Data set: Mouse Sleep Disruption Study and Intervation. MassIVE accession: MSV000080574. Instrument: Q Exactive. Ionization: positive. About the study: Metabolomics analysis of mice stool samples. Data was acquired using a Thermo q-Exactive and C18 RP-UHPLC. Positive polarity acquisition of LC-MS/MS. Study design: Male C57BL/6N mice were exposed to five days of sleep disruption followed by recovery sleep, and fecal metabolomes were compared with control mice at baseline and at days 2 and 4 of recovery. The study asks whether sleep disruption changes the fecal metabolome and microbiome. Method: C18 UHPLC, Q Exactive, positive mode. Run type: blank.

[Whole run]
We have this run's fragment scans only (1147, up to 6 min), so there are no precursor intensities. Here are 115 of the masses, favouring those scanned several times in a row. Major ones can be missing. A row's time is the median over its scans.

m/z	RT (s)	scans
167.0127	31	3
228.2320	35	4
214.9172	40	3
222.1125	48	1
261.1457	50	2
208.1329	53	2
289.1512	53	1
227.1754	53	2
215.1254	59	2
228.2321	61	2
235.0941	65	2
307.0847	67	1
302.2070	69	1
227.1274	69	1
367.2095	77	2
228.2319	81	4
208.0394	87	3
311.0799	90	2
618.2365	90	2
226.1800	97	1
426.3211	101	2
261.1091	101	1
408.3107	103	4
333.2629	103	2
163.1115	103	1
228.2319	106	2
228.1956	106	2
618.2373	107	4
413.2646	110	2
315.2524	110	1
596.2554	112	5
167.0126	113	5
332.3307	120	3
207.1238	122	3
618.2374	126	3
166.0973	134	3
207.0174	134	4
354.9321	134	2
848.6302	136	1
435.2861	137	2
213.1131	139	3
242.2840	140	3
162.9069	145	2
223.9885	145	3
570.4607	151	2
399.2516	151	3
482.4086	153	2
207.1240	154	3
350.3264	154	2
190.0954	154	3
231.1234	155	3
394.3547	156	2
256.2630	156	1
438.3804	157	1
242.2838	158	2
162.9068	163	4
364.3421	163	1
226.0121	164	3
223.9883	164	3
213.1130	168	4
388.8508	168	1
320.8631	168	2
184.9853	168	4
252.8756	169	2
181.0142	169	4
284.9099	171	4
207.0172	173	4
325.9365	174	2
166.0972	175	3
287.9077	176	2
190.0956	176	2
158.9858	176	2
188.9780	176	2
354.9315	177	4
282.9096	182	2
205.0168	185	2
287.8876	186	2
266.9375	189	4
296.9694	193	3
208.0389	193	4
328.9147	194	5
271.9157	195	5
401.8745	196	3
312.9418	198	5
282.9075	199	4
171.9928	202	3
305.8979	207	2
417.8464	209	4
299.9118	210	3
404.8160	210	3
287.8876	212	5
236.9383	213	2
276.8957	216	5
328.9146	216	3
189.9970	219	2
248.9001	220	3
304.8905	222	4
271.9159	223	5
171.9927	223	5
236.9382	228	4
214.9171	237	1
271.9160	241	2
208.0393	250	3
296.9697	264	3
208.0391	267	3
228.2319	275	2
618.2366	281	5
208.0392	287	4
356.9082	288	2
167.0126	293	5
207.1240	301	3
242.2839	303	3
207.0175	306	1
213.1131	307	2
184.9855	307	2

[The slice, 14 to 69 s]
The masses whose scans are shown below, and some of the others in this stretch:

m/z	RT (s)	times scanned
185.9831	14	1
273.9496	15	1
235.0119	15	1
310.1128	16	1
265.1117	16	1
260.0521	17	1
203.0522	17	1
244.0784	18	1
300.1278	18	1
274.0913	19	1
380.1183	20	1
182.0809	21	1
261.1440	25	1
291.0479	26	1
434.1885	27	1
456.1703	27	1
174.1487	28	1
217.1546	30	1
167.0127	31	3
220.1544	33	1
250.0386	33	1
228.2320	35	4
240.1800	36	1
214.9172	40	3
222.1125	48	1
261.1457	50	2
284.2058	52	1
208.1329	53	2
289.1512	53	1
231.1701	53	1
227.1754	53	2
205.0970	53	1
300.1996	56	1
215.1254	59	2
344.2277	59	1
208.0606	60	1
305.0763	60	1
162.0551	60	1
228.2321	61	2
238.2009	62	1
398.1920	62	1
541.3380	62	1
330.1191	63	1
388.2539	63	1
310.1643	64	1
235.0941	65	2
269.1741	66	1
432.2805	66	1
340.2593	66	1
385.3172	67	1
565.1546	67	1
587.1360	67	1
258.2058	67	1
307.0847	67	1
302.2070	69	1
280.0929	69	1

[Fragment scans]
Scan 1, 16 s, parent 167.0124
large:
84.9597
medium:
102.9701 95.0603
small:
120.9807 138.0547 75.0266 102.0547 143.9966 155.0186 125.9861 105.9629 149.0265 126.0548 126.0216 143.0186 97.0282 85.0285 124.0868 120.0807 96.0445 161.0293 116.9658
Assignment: Reads as calcium adduct ion (CaC5H7N2O2+). Confidence 0.83.

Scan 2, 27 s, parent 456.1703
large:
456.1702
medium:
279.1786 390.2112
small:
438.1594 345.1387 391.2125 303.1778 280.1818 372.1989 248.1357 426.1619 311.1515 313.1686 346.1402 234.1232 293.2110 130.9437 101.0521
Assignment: Ion formula C17H30NO13+; adduct and structure open. This scan alone may not settle the call.

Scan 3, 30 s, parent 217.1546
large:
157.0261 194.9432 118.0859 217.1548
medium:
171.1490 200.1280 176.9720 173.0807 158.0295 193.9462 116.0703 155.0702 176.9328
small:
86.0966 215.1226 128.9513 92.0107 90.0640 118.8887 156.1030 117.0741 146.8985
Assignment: Ion formula C10H21N2O3+; adduct and structure open. This scan alone may not settle the call.

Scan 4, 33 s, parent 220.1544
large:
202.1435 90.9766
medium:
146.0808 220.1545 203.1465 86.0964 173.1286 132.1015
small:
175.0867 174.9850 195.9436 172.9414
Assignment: Likely formula C10H21NO4 ([M+H]+, ion C10H22NO4+). Confidence 0.99.
Assigned peaks:
- 220.1545 = precursor
- 202.1435 = C10H20NO3+ (loss of H2O)
- 146.0808 = C6H12NO3+ (loss of C4H10O)
- 132.1015 = C6H14NO2+ (loss of C4H8O2)
- 86.0964 = C5H12N+
Structure candidates for C10H21NO4 [M+H]+, most likely first:
- Miglustat, CCCCN1CC(O)C(O)C(O)C1CO, p=26%
- other, p=74%

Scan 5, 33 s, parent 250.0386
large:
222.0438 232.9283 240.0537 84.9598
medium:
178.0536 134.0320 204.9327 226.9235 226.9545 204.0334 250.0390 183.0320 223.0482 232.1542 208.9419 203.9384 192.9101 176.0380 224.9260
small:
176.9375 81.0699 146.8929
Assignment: Reads as calcium adduct ion (CaC10H12NO4+). Confidence 0.76.

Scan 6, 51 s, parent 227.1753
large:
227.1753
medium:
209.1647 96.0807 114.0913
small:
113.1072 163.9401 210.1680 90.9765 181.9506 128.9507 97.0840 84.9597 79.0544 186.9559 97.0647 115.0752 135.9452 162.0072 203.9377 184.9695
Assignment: Ion formula C12H23N2O2+; adduct and structure open. Confidence 0.99.
Assigned peaks:
- 227.1753 = precursor
- 209.1647 = C12H21N2O+ (loss of H2O)
- 115.0752 = C6H11O2+
- 114.0913 = C6H12NO+
- 113.1072 = C6H13N2+
- 97.0647 = C6H9O+
- 96.0807 = C6H10N+
- 79.0544 = C6H7+

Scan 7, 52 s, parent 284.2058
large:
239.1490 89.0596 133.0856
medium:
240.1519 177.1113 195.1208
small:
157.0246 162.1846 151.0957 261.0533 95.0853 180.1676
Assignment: Likely formula C12H26O6 ([M+NH4]+, ion C12H30NO6+). Confidence 0.92. Class: Organooxygen compounds.
Assigned peaks:
- 239.1490 = C10H23O6+ (loss of C2H7N)
- 151.0957 = C6H15O4+
- 133.0856 = C6H13O3+
- 95.0853 = C7H11+
- 89.0596 = C4H9O2+
Structure candidates for C12H26O6 [M+NH4]+, most likely first:
- 3,6,9,12,15-Pentaoxaheptadecan-1-ol, CCOCCOCCOCCOCCOCCO, p=54%
- other, p=46%

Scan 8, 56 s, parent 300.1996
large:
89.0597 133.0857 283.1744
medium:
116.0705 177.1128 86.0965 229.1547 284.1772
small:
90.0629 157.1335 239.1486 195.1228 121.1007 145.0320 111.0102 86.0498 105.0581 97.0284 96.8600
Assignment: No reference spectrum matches. No confident formula. Losses from the precursor: NH3 to 283.1744.

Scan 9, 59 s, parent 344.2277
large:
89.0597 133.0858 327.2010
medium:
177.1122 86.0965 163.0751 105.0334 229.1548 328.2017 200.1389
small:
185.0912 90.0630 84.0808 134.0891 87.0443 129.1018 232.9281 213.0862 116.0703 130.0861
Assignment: [M+NH4]+ of C14H30O8: heptaethylene glycol, OCCOCCOCCOCCOCCOCCOCCO, or an isomer much like it. Confidence 0.96. Class: Organooxygen compounds.
Assigned peaks:
- 327.2010 = C14H31O8+ (loss of NH3)
- 177.1122 = C8H17O4+
- 163.0751 = C10H11O2+
- 133.0858 = C6H13O3+
- 105.0334 = C7H5O+
- 89.0597 = C4H9O2+
Structure candidates for C14H30O8 [M+NH4]+, most likely first:
- heptaethylene glycol, OCCOCCOCCOCCOCCOCCOCCO, p=47%
- other, p=53%

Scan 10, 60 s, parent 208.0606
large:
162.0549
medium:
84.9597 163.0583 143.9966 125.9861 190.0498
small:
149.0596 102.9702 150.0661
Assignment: Likely formula C10H9NO4 ([M+H]+, ion C10H10NO4+). Confidence 0.90.
Assigned peaks:
- 190.0498 = C10H8NO3+ (loss of H2O)
- 162.0549 = C9H8NO2+ (loss of CH2O2)
- 149.0596 = C9H9O2+ (loss of CHNO2)

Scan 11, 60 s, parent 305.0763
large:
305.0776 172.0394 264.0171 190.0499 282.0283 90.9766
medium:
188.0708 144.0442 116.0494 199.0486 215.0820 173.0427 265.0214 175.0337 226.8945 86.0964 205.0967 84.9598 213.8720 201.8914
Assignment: Likely formula C14H12N2O6 ([M+H]+, ion C14H13N2O6+). Confidence 0.97. Class: Carboxylic acids and derivatives.
Assigned peaks:
- 305.0776 = precursor
- 215.0820 = C12H11N2O2+ (loss of C2H2O4)
- 205.0967 = C11H13N2O2+ (loss of C3O4)
- 190.0499 = C10H8NO3+
- 188.0708 = C11H10NO2+
- 172.0394 = C10H6NO2+
- 144.0442 = C9H6NO+
- 116.0494 = C8H6N+
Structure candidates for C14H12N2O6 [M+H]+, most likely first:
- 2-(2-oxo-1,2-dihydroquinoline-4-carboxamido)succinic acid, O=C(O)CC(NC(=O)c1cc(O)nc2ccccc12)C(=O)O, p=21%
- N#CC(=Cc1ccc(O)cc1)C(=O)NC(CC(=O)O)C(=O)O (in silico), p=13%
- other, p=66%

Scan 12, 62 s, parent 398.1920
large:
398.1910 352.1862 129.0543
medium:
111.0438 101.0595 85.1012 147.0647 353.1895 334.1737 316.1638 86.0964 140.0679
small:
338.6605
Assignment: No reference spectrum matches. Formula candidates: C18H28N3O7+ 0.88. Top candidate: [M+H]+ of C18H27N3O7. Under C18H28N3O7+: peaks explained: 352.1862 C17H26N3O5+, 147.0647 C6H11O4+, 129.0543 C6H9O3+, 111.0438 C6H7O2+, 101.0595 C5H9O2+, 86.0964 C5H12N+, 85.1012 C6H13+. Losses from the precursor: CH2O2 to 352.1862.

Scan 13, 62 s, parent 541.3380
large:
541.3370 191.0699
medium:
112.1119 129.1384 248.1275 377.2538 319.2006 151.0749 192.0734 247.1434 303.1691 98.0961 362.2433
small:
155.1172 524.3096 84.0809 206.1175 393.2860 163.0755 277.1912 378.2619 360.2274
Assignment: Likely formula C30H44N4O5 ([M+H]+, ion C30H45N4O5+). Confidence 0.90.
Assigned peaks:
- 541.3370 = precursor
- 524.3096 = C30H42N3O5+ (loss of NH3)
- 393.2860 = C21H37N4O3+
- 377.2538 = C20H33N4O3+
- 362.2433 = C20H32N3O3+
- 319.2006 = C18H27N2O3+
- 303.1691 = C17H23N2O3+
- 248.1275 = C14H18NO3+
- 247.1434 = C14H19N2O2+
- 206.1175 = C12H16NO2+
- 191.0699 = C11H11O3+
- 163.0755 = C10H11O2+
- 155.1172 = C8H15N2O+
- 151.0749 = C9H11O2+
- 129.1384 = C7H17N2+
- 112.1119 = C7H14N+
- 98.0961 = C6H12N+
- 84.0809 = C5H10N+

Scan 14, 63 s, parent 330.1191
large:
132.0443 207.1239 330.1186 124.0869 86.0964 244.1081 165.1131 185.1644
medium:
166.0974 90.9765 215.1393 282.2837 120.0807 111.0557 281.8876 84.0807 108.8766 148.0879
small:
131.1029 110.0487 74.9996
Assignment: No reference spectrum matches. No confident formula.

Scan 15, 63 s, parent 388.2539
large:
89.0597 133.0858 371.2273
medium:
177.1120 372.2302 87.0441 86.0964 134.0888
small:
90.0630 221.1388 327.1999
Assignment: Best structure, with high confidence: Octaethylene glycol, OCCOCCOCCOCCOCCOCCOCCOCCO (C16H34O9, [M+NH4]+). Confidence 0.90. Class: Organooxygen compounds.
Assigned peaks:
- 371.2273 = C16H35O9+ (loss of NH3)
- 177.1120 = C8H17O4+ from *CCOCCOCCOCCO
- 133.0858 = C6H13O3+ from *CCOCCOCCO
- 89.0597 = C4H9O2+ from *CCOCCO
- 87.0441 = C4H7O2+
Structure candidates for C16H34O9 [M+NH4]+, most likely first:
- Octaethylene glycol, OCCOCCOCCOCCOCCOCCOCCOCCO, p=90%
- other, p=10%

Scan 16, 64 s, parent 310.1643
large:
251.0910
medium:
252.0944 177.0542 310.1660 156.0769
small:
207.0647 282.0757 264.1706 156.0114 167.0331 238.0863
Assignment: Best structure, with high confidence: Sinapine, COc1cc(C=CC(=O)OCC[N+](C)(C)C)cc(OC)c1O (C16H24NO5, [M]+). Confidence 0.92. Class: Cinnamic acids and derivatives.
Assigned peaks:
- 310.1660 = precursor
- 251.0910 = C13H15O5+ from *CCOC(=O)C=Cc1cc(OC)c(O)c(OC)c1
- 177.0542 = C10H9O3+ feruloyl acylium
Structure candidates for C16H24NO5 [M]+, most likely first:
- Sinapine, COc1cc(C=CC(=O)OCC[N+](C)(C)C)cc(OC)c1O, p=92%
- other, p=8%

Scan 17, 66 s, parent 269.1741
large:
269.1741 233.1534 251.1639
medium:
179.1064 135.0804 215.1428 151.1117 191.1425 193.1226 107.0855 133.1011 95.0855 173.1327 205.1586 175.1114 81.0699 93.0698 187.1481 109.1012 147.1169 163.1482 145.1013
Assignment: Likely formula C15H24O4 ([M+H]+, ion C15H25O4+). Confidence 0.88.
Assigned peaks:
- 269.1741 = precursor
- 251.1639 = C15H23O3+ (loss of H2O)
- 233.1534 = C15H21O2+ (loss of 2 H2O)
- 215.1428 = C15H19O+ (loss of 3 H2O)
- 205.1586 = C14H21O+ (loss of CH2O2 + H2O)
- 193.1226 = C12H17O2+ (loss of C3H8O2)
- 191.1425 = C13H19O+ (loss of C2H6O3)
- 187.1481 = C14H19+
- 179.1064 = C11H15O2+ (loss of C4H10O2)
- 175.1114 = C12H15O+
- 173.1327 = C13H17+
- 163.1482 = C12H19+
- 151.1117 = C10H15O+
- 147.1169 = C11H15+
- 145.1013 = C11H13+
- 135.0804 = C9H11O+
- 133.1011 = C10H13+
- 109.1012 = C8H13+
- 107.0855 = C8H11+
- 95.0855 = C7H11+
- 93.0698 = C7H9+
- 81.0699 = C6H9+
Structure candidates for C15H24O4 [M+H]+, most likely first:
- Deoxydihydro-artemisinin, CC1CCC2C(C)C(O)OC3OC4(C)CCC1C32O4, p=10%
- CC1CCC2C(C)COC3OC4(C)CCC1C32OO4, p=3%
- other, p=87%

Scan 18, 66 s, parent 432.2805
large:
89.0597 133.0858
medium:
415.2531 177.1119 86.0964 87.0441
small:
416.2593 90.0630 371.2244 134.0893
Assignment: [M+NH4]+ of C18H38O10: Nonaethylene glycol, OCCOCCOCCOCCOCCOCCOCCOCCOCCO, or an isomer much like it. Confidence 0.94. Class: Organooxygen compounds.
Assigned peaks:
- 415.2531 = C18H39O10+ (loss of NH3)
- 177.1119 = C8H17O4+
- 133.0858 = C6H13O3+
- 89.0597 = C4H9O2+
- 87.0441 = C4H7O2+
Structure candidates for C18H38O10 [M+NH4]+, most likely first:
- Nonaethylene glycol, OCCOCCOCCOCCOCCOCCOCCOCCOCCO, p=44%
- other, p=56%

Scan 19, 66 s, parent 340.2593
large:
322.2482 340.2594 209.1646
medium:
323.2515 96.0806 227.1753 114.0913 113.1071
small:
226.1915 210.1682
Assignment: Ion formula C18H34N3O3+; adduct and structure open. Confidence 0.99. Class: Lactams.
Assigned peaks:
- 340.2594 = precursor
- 322.2482 = C18H32N3O2+ (loss of H2O)
- 227.1753 = C12H23N2O2+
- 226.1915 = C12H24N3O+
- 209.1646 = C12H21N2O+
- 114.0913 = C6H12NO+
- 113.1071 = C6H13N2+
- 96.0806 = C6H10N+

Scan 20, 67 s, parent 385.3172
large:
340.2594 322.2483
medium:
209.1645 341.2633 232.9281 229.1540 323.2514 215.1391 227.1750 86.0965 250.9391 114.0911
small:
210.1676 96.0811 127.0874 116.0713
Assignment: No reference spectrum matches. Formula candidates: C20H41N4O3+ 0.39. Losses from the precursor: C2H7N to 340.2594.

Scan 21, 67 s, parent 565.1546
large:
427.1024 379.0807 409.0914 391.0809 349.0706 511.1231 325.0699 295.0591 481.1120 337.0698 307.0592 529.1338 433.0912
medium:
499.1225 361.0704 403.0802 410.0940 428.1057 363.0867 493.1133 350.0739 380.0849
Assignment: Level 2: Isoschaftoside | C26H28O14 | [M+H]+ | c1cc(-c2cc(=O)c3c(O)c(C4OCC(O)C(O)C4O)c(O)c(C4OC(CO)C(O)C(O)C4O)c3o2)ccc1O Ambiguous: Schaftoside (O=c1cc(-c2ccc(O)cc2)oc2c(C3OCC(O)C(O)C3O)c(O)c(C3OC(CO)C(O)C(O)C3O)c(O)c12) fits too. Class: Phenylpropanoids and polyketides / Flavonoids.
Assigned peaks:
- 529.1338 = C26H25O12+ (loss of 2 H2O)
- 511.1231 = C26H23O11+ (loss of 3 H2O)
- 499.1225 = C25H23O11+
- 493.1133 = C26H21O10+
- 481.1120 = C25H21O10+
- 433.0912 = C24H17O8+
- 427.1024 = C22H19O9+
- 403.0802 = C23H15O7+
- 337.0698 = C19H13O6+
- 325.0699 = C18H13O6+
- 307.0592 = C18H11O5+
- 295.0591 = C17H11O5+

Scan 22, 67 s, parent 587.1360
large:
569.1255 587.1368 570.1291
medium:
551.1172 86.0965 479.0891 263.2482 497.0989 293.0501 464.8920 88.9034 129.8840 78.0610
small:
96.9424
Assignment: Appears at about the same time as scan 21, and the two masses fit one molecule, C26H28O14, as [M+H]+ there and [M+Na]+ here. So this ion is probably C26H28NaO14+.
Assigned peaks:
- 587.1368 = precursor
- 569.1255 = C26H26NaO13+ (loss of H2O)
- 293.0501 = C10H13O10+
Structure candidates for C26H28O14 [M+Na]+, most likely first:
- Schaftoside, O=c1cc(-c2ccc(O)cc2)oc2c(C3OCC(O)C(O)C3O)c(O)c(C3OC(CO)C(O)C(O)C3O)c(O)c12, p=14%
- Apigenin 6-C-glucoside 8-C-arabinoside, O=c1cc(-c2ccc(O)cc2)oc2c(C3OC(CO)C(O)C3O)c(O)c(C3OC(CO)C(O)C(O)C3O)c(O)c12, p=5%
- 6-C-(alpha-arabinosyl)-8-C-(beta-arabinosyl)chrysoeriol, COc1cc(-c2cc(=O)c3c(O)c(C4OCC(O)C(O)C4O)c(O)c(C4OCC(O)C(O)C4O)c3o2)ccc1O, p=4%
- other, p=77%

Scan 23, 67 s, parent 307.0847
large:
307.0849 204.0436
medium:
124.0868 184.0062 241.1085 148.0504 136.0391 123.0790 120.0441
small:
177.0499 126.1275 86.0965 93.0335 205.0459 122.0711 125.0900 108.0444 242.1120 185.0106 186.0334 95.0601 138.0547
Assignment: Likely Cc1cc(C)nc(NS(=O)(=O)c2ccc(NC=O)cc2)n1 (C13H14N4O3S, [M+H]+). Confidence 0.73. Class: Benzene and substituted derivatives.
Assigned peaks:
- 307.0849 = precursor
- 241.1085 = C13H13N4O+ (loss of H2O2S)
- 204.0436 = C6H10N3O3S+
- 184.0062 = C7H6NO3S+ from *S(=O)(=O)c1ccc(NC=O)cc1
- 148.0504 = C7H6N3O+
- 136.0391 = C7H6NO2+
- 124.0868 = C6H10N3+ from *Nc1nc(C)cc(C)n1
- 123.0790 = C6H9N3+•
- 122.0711 = C6H8N3+ from *Nc1nc(C)cc(C)n1
- 120.0441 = C7H6NO+ from *c1ccc(NC=O)cc1
- 108.0444 = C6H6NO+
- 93.0335 = C6H5O+
Structure candidates for C13H14N4O3S [M+H]+, most likely first:
- Cc1cc(C)nc(NS(=O)(=O)c2ccc(NC=O)cc2)n1, p=73%
- other, p=27%

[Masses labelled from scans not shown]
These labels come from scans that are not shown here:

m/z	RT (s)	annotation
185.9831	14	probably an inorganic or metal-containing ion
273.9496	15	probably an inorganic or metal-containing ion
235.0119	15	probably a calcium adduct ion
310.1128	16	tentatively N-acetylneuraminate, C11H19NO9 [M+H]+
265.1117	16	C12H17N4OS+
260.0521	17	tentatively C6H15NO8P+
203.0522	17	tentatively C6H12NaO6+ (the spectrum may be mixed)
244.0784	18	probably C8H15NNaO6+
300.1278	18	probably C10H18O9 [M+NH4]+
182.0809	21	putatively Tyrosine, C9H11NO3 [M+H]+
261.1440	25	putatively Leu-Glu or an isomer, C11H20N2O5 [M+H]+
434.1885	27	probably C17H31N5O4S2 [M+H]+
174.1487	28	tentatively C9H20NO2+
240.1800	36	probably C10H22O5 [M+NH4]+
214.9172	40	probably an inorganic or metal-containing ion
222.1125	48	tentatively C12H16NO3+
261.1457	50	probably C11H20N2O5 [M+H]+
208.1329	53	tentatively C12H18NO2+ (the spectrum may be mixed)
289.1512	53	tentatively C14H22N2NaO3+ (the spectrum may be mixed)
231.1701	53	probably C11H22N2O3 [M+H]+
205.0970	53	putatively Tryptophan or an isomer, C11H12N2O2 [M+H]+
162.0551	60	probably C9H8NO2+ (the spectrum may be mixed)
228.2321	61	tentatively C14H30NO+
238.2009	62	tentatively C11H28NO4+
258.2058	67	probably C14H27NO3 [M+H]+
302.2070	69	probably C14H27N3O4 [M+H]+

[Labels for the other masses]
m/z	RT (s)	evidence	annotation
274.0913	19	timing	probably [M+H-2H2O]+ of the molecule that gives 310.1128 (tentatively N-acetylneuraminate)
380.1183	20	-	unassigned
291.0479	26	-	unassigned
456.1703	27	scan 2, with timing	probably C17H30NO13+, though it may just be [M+Na]+ of the molecule that gives 434.1885 (C17H31N5O4S2)
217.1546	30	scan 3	probably C10H21N2O3+
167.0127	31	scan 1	probably a calcium adduct ion
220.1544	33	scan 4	probably C10H21NO4 [M+H]+
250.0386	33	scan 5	probably a calcium adduct ion
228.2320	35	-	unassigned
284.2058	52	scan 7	probably C12H26O6 [M+NH4]+
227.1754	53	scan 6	C12H23N2O2+
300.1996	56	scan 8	unassigned
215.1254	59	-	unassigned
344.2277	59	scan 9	heptaethylene glycol or an isomer, C14H30O8 [M+NH4]+, usually a lab contaminant
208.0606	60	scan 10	probably C10H9NO4 [M+H]+
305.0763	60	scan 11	probably C14H12N2O6 [M+H]+
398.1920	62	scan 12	unassigned
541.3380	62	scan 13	probably C30H44N4O5 [M+H]+
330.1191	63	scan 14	unassigned
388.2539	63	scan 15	Octaethylene glycol, C16H34O9 [M+NH4]+, usually a lab contaminant
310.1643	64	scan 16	Sinapine, C16H24NO5 [M]+
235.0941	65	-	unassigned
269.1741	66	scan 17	probably C15H24O4 [M+H]+
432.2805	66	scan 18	Nonaethylene glycol or an isomer, C18H38O10 [M+NH4]+, usually a lab contaminant
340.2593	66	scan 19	C18H34N3O3+
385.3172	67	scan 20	unassigned
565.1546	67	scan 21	putatively Isoschaftoside or an isomer, C26H28O14 [M+H]+
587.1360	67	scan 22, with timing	probably [M+Na]+ of the molecule that gives 565.1546 (putatively Isoschaftoside or an isomer)
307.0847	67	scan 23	likely Cc1cc(C)nc(NS(=O)(=O)c2ccc(NC=O)cc2)n1, C13H14N4O3S [M+H]+
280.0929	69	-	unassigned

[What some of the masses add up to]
- At 16 s, 2 masses probably come from one molecule, tentatively N-acetylneuraminate (C11H19NO9): 310.1128 [M+H]+ and 274.0913 [M+H-2H2O]+.
- At 67 s, 2 masses probably come from one molecule, putatively Isoschaftoside or an isomer (C26H28O14): 565.1546 [M+H]+ and 587.1360 [M+Na]+.